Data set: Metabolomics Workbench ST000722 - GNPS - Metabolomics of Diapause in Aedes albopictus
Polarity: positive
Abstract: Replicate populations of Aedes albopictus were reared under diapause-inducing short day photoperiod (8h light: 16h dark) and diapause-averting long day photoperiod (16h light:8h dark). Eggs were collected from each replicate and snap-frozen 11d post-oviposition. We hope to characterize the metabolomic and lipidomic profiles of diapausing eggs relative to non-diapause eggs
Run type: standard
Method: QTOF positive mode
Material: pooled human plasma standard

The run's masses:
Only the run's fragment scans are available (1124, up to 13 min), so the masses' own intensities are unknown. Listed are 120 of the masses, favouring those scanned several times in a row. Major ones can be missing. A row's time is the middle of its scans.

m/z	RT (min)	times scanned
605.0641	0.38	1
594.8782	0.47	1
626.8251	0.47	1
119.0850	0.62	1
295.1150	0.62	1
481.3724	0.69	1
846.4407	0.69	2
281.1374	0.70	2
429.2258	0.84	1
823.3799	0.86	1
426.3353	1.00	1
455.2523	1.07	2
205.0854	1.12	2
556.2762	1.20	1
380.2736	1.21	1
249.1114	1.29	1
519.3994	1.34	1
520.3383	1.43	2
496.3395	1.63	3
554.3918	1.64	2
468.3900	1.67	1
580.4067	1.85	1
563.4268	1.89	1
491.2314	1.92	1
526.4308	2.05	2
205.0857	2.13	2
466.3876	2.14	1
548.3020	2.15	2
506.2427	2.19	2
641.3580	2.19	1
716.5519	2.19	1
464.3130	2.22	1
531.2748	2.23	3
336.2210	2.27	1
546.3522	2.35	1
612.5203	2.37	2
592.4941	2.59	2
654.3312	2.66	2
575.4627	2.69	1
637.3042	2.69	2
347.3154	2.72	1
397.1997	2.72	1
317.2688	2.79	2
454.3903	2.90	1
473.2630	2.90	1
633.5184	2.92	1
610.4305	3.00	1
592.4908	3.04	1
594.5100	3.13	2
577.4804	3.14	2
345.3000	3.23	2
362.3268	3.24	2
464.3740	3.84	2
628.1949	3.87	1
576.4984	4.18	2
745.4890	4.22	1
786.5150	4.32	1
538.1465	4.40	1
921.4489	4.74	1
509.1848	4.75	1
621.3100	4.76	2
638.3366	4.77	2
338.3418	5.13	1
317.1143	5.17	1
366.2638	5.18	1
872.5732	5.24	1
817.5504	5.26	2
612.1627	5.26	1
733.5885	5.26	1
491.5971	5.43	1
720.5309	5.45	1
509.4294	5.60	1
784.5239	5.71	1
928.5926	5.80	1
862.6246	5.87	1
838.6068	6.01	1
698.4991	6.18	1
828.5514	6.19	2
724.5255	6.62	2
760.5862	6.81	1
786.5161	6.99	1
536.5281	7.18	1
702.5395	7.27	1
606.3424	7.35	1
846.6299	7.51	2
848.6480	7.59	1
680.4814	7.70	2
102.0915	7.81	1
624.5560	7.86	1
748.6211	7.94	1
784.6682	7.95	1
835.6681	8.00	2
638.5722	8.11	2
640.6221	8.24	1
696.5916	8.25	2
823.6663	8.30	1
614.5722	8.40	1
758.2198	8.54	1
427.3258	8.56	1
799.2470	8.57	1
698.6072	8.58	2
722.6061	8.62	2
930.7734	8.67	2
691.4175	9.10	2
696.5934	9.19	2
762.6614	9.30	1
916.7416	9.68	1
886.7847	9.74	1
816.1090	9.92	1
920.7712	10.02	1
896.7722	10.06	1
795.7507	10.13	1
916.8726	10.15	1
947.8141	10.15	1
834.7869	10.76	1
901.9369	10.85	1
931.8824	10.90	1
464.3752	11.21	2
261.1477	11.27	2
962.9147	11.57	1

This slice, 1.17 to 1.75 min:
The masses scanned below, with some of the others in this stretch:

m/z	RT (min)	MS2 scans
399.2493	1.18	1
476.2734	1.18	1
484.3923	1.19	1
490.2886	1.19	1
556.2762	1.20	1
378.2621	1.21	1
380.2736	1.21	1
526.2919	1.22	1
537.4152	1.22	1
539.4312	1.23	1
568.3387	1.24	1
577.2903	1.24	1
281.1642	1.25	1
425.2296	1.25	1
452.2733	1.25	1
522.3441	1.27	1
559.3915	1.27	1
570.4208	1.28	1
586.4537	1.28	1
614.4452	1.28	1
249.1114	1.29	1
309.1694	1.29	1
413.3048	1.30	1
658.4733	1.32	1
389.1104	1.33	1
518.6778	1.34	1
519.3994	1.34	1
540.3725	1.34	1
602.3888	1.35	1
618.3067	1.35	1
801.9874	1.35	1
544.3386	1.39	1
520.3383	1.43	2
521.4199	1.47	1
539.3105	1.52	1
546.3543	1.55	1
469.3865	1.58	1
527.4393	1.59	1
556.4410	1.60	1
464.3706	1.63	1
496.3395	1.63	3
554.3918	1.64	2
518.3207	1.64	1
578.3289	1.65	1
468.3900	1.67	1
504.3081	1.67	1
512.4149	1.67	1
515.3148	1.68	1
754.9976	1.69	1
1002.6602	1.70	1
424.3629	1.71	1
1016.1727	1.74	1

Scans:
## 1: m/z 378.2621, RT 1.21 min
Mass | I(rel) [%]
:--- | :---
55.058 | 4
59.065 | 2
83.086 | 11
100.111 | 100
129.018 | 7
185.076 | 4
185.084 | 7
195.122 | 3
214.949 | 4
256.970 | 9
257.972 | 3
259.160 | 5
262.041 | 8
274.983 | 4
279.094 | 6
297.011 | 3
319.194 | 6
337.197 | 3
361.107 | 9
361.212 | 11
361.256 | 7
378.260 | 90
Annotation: By mass alone: 100.111 C6H14N+, 83.086 C6H11+. Candidate ion formulas, none certain: C22H36NO4+, score 0.18. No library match.

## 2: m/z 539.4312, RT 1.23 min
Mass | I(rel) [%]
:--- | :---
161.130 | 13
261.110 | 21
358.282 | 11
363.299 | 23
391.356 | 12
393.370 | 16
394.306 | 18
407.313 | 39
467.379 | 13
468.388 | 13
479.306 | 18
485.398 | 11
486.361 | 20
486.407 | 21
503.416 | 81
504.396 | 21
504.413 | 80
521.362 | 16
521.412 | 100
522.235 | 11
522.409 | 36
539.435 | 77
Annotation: Losses from the precursor: H2O + NH3 to 504.396, 3 H2O to 485.398. No confident formula. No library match.

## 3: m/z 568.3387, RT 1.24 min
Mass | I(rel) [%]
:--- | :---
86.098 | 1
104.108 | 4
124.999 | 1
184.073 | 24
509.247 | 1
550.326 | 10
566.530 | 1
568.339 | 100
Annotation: Fragments are those of a lysophosphatidylcholine. Mass fits LPC 22:6, C30H50NO7P, as [M+H]+.
Annotated peaks: 568.339 = C30H51NO7P+ (precursor) | 550.326 = C30H49NO6P+ | 184.073 = C5H15NO4P+ | 104.108 = C5H14NO+

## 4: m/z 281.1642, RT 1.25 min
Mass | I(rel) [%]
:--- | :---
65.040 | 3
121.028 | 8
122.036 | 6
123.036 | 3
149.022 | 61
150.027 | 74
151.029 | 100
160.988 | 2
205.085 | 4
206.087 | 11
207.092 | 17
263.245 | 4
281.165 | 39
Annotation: Best ion formula, uncertain: C16H23O4+. What was isolated is the M+2 isotope of that ion.

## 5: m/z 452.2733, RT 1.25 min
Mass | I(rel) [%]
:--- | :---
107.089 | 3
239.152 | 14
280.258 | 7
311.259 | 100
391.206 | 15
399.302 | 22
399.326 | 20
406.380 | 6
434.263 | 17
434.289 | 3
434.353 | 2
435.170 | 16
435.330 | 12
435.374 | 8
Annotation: Ion C21H43NO7P+, likely [M+H]+ of C21H42NO7P; structure open. Class: Glycerophospholipids. A better scan would help confirm this.
Annotated peaks: 434.263 = C21H41NO6P+ | 311.259 = C19H35O3+ | 239.152 = C13H21NO3+•

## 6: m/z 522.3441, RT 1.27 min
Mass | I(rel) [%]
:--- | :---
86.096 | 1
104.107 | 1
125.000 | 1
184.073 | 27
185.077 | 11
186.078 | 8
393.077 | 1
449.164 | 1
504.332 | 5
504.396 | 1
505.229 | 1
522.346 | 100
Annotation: A weak lead: LPC 18:2, C26H50NO7P, [M+H]+. What was isolated is the M+2 isotope of that ion.

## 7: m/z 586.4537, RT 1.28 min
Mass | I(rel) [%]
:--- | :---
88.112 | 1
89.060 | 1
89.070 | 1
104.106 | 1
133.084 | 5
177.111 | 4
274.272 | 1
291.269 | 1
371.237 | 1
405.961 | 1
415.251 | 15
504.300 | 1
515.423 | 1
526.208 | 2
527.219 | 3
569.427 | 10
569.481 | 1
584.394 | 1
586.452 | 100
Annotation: Ion C29H64NO10+, likely [M+NH4]+ of C29H60O10; structure open. Class: Organooxygen compounds.
Annotated peaks: 586.452 = C29H64NO10+ (precursor) | 569.427 = C29H61O10+ | 415.251 = C18H39O10+ | 291.269 = C20H35O+ | 274.272 = C16H36NO2+ | 177.111 = C8H17O4+ | 89.060 = C4H9O2+
Chance of each structure for C29H60O10 [M+NH4]+: CCCCCCCCCCCOCCOCCOCCOCCOCCOCCOCCOCCOCCO, p=24% | CCCCCCCCCC(C)OCCOCCOCCOCCOCCOCCOCCOCCOCCO (in silico), p=5% | not listed, p=71%

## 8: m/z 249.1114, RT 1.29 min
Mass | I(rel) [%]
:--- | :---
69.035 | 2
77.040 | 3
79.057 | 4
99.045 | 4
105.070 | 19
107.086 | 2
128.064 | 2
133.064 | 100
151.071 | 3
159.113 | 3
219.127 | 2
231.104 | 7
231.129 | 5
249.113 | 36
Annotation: Best ion formula, uncertain: C14H17O4+. This spectrum alone may not be enough to confirm it.
Annotated peaks: 249.113 = C14H17O4+ (precursor) | 133.064 = C9H9O+ | 105.070 = C8H9+

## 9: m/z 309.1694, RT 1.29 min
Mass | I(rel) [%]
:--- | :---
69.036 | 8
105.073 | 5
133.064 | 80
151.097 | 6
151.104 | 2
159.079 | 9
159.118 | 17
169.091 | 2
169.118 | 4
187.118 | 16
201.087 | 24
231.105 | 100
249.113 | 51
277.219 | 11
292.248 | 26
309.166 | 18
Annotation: Best ion formula, uncertain: C17H25O5+. A better scan would help confirm this.

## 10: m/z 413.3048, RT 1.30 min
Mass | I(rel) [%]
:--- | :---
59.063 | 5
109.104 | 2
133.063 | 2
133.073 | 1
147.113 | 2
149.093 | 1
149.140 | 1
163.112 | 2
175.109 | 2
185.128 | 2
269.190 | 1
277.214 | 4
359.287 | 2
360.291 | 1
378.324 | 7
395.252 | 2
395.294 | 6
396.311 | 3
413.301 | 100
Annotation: Best ion formula, uncertain: C27H41O3+.

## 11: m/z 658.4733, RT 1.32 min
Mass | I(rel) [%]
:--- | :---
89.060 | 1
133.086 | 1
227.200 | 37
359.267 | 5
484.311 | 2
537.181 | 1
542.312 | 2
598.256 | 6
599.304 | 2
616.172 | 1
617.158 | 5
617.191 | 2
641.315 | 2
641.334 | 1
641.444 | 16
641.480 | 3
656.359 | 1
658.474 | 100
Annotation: Tentatively CCCCCCCCCCCC(=O)OCCOCCOCCOCCOCCOCCOCCOCCOCCOCCO or a related isomer (C32H64O12, [M+NH4]+). Class: Fatty Acyls.
Annotated peaks: 658.474 = C32H68NO12+ (precursor) | 641.444 = C32H65O12+ | 484.311 = C22H46NO10+ | 227.200 = C14H27O2+ | 133.086 = C6H13O3+

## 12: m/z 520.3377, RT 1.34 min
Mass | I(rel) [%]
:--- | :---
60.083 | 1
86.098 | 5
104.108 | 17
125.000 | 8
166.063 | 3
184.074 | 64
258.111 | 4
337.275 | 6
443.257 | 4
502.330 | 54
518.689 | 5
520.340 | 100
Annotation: Fragments are those of a lysophosphatidylcholine. Mass fits LPC 18:2, C26H50NO7P, as [M+H]+.
Annotated peaks: 520.340 = C26H51NO7P+ (precursor) | 502.330 = C26H49NO6P+ | 443.257 = C23H40O6P+ | 184.074 = C5H15NO4P+ | 166.063 = C5H13NO3P+ | 125.000 = C2H6O4P+ | 104.108 = C5H14NO+

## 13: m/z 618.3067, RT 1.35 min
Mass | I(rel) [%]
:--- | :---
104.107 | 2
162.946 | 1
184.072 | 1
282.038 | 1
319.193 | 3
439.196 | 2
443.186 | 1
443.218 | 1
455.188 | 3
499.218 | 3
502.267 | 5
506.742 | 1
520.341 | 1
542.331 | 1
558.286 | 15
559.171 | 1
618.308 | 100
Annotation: Losses from the precursor: C2H4O2 to 558.286. By mass alone: 104.107 C5H14NO+. No confident formula. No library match.

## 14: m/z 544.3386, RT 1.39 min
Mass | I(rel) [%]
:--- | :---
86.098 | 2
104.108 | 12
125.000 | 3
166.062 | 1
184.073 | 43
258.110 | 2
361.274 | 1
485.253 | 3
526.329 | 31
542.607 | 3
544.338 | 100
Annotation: Fragments are those of a lysophosphatidylcholine. Mass fits LPC 20:4, C28H50NO7P, as [M+H]+. The chain is known only by its carbons and double bonds.
Annotated peaks: 544.338 = C28H51NO7P+ (precursor) | 526.329 = C28H49NO6P+ | 258.110 = C8H21NO6P+ | 184.073 = C5H15NO4P+ | 125.000 = C2H6O4P+ | 104.108 = C5H14NO+

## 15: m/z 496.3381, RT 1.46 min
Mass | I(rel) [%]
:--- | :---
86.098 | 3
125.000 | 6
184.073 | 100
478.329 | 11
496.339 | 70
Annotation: Ion formula C24H51NO7P+; adduct and structure open. Class: Glycerophospholipids.
Annotated peaks: 496.339 = C24H51NO7P+ (precursor) | 478.329 = C24H49NO6P+ | 184.073 = C5H15NO4P+ | 125.000 = C2H6O4P+

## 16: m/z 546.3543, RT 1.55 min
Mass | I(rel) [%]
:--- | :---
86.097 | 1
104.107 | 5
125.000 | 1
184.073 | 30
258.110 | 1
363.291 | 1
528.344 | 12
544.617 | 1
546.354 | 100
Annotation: Lipid: LPC 20:3 (C28H52NO7P, [M+H]+).
Annotated peaks: 546.354 = C28H53NO7P+ (precursor) | 528.344 = C28H51NO6P+ | 184.073 = C5H15NO4P+ | 125.000 = C2H6O4P+ | 104.107 = C5H14NO+

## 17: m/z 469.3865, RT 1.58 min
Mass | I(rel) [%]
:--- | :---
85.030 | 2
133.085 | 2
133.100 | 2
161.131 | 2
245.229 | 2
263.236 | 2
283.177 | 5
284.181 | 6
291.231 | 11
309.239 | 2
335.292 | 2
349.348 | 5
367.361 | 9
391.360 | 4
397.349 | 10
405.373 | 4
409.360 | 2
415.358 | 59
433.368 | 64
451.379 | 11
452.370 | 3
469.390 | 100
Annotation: Ion C28H53O5+, likely [M+H]+ of C28H52O5; structure open.
Annotated peaks: 469.390 = C28H53O5+ (precursor) | 451.379 = C28H51O4+ | 433.368 = C28H49O3+ | 415.358 = C28H47O2+ | 405.373 = C27H49O2+ | 349.348 = C24H45O+

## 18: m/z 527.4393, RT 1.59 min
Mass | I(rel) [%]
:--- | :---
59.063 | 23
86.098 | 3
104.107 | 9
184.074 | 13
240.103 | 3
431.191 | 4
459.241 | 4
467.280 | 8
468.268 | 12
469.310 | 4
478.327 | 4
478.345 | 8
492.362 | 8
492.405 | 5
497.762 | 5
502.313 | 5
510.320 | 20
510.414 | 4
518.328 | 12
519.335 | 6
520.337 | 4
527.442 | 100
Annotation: Losses from the precursor: NH3 to 510.414. By mass alone: 104.107 C5H14NO+. No confident formula. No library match.

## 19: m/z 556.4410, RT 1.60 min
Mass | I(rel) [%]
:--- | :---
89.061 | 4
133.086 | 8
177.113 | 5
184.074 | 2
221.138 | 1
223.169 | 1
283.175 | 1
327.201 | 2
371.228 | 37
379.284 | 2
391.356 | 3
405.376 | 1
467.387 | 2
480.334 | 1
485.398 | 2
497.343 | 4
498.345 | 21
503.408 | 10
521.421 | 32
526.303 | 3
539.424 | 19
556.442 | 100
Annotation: Tentatively Octaethylene glycol monododecyl ether, CCCCCCCCCCCCOCCOCCOCCOCCOCCOCCOCCOCCO or a related isomer (C28H58O9, [M+NH4]+).

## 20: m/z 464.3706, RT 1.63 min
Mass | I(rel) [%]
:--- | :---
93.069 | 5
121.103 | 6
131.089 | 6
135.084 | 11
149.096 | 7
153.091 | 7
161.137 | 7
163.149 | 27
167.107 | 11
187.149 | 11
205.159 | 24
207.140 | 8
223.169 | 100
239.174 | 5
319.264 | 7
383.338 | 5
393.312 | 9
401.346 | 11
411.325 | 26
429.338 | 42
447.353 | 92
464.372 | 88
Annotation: Ion C28H50NO4+, likely [M+NH4]+ of C28H46O4; structure open.
Annotated peaks: 464.372 = C28H50NO4+ (precursor) | 429.338 = C28H45O3+ | 411.325 = C28H43O2+ | 319.264 = C21H35O2+ | 223.169 = C14H23O2+ | 205.159 = C14H21O+ | 167.107 = C10H15O2+ | 163.149 = C12H19+ | 153.091 = C9H13O2+ | 149.096 = C10H13O+ | 93.069 = C7H9+

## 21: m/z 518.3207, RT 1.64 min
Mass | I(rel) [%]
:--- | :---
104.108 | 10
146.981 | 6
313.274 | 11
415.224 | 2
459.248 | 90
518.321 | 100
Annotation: Lipid LPC 16:0 (C24H50NO7P, [M+Na]+), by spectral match. (lysophosphatidylcholine).
Annotated peaks: 518.321 = C24H50NNaO7P+ (precursor) | 459.248 = C21H41NaO7P+ | 313.274 = C19H37O3+ | 146.981 = C2H5NaO4P+ | 104.108 = C5H14NO+

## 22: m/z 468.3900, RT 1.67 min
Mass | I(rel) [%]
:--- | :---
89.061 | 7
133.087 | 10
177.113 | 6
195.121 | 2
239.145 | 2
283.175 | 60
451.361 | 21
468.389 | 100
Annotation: Ion C24H54NO7+, likely [M+NH4]+ of C24H50O7; structure open. Class: Organooxygen compounds.
Annotated peaks: 468.389 = C24H54NO7+ (precursor) | 451.361 = C24H51O7+ | 283.175 = C12H27O7+
Chance of each structure for C24H50O7 [M+NH4]+: Hexaethylene glycol monododecyl ether, CCCCCCCCCCCCOCCOCCOCCOCCOCCOCCO, p=45% | CCCCCCCCCCC(C)OCCOCCOCCOCCOCCOCCO (in silico), p=4% | CCCCCCCC(CCCC)OCCOCCOCCOCCOCCOCCO, p=3% | not listed, p=48%

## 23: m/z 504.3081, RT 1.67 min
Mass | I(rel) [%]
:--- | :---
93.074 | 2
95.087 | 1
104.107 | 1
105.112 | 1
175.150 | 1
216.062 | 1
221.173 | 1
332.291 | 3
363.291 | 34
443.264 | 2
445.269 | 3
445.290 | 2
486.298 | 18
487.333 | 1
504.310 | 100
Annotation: LPE 20:3, C25H46NO7P, [M+H]+; lysophosphatidylethanolamine by its class-specific fragments.
Annotated peaks: 504.310 = C25H47NO7P+ (precursor) | 486.298 = C25H45NO6P+ | 445.269 = C23H42O6P+ | 363.291 = C23H39O3+

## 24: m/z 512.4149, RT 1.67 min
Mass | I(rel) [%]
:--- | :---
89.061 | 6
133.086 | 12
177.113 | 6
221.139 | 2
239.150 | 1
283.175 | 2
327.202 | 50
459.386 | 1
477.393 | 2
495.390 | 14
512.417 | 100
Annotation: Ion C26H58NO8+, likely [M+NH4]+ of C26H54O8; structure open. Class: Organooxygen compounds.
Annotated peaks: 512.417 = C26H58NO8+ (precursor) | 495.390 = C26H55O8+ | 327.202 = C14H31O8+ | 283.175 = C12H27O7+ | 177.113 = C8H17O4+ | 133.086 = C6H13O3+
Chance of each structure for C26H54O8 [M+NH4]+: Dodecylheptaglycol, CCCCCCCCCCCCOCCOCCOCCOCCOCCOCCOCCO, p=18% | CCCCCCCCCCC(C)OCCOCCOCCOCCOCCOCCOCCO (in silico), p=7% | CCCCCCCC(CCCC)OCCOCCOCCOCCOCCOCCOCCO, p=6% | not listed, p=69%

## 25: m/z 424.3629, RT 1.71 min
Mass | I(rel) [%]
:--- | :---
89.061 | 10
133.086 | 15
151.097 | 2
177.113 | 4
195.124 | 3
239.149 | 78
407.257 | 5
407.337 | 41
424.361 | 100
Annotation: [M+NH4]+ of C22H46O6; probably Laureth-5, CCCCCCCCCCCCOCCOCCOCCOCCOCCO or a near isomer. Class: Organooxygen compounds.
Annotated peaks: 424.361 = C22H50NO6+ (precursor) | 407.337 = C22H47O6+ | 239.149 = C10H23O6+

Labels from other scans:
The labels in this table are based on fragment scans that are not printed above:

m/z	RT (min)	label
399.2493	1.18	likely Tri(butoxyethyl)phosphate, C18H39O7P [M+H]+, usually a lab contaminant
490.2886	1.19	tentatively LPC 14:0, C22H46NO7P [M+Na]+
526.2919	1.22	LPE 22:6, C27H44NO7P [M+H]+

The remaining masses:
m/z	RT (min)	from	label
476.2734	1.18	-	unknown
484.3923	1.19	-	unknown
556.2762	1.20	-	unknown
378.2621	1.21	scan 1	unknown
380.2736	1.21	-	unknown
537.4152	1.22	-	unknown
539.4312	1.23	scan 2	unknown
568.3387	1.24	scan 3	LPC 22:6, C30H50NO7P [M+H]+
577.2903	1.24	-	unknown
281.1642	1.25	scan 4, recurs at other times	perhaps an isotope peak of C16H23O4+ (perhaps background, or a peak's tail)
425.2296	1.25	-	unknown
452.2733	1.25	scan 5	probably C21H42NO7P [M+H]+
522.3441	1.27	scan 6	perhaps an isotope peak of C26H51NO7P+
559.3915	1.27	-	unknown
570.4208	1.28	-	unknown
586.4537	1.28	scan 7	probably C29H60O10 [M+NH4]+
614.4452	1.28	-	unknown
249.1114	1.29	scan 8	tentatively C14H17O4+
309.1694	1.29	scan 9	tentatively C17H25O5+
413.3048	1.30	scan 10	tentatively C27H41O3+
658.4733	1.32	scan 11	tentatively CCCCCCCCCCCC(=O)OCCOCCOCCOCCOCCOCCOCCOCCOCCOCCO or an isomer, C32H64O12 [M+NH4]+, usually a lab contaminant
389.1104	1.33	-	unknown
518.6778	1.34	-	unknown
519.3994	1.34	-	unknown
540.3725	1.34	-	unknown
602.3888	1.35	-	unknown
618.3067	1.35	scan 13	unknown
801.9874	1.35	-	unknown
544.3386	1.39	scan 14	LPC 20:4, C28H50NO7P [M+H]+
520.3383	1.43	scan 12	LPC 18:2, C26H50NO7P [M+H]+
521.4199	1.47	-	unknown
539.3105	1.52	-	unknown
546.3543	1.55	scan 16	LPC 20:3, C28H52NO7P [M+H]+
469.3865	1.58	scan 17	probably C28H52O5 [M+H]+
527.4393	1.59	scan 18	unknown
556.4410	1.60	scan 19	tentatively Octaethylene glycol monododecyl ether or an isomer, C28H58O9 [M+NH4]+, usually a lab contaminant
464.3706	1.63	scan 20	probably C28H46O4 [M+NH4]+
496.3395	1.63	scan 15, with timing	probably [M+H]+ of the molecule that gives 518.3207 (putatively LPC 16:0)
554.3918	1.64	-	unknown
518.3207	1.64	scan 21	putatively LPC 16:0, C24H50NO7P [M+Na]+
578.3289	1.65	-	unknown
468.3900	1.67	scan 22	probably C24H50O7 [M+NH4]+, in a PEG-type series, so probably a contaminant
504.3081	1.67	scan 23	LPE 20:3, C25H46NO7P [M+H]+
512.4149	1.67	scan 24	probably C26H54O8 [M+NH4]+, in a PEG-type series, so probably a contaminant
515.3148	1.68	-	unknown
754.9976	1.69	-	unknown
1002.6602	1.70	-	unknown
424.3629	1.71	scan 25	likely Laureth-5 or an isomer, C22H46O6 [M+NH4]+, usually a lab contaminant
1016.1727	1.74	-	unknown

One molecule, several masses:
- At 1.64 min, 2 masses probably come from one molecule, putatively LPC 16:0 (C24H50NO7P): 518.3207 [M+Na]+ and 496.3395 [M+H]+.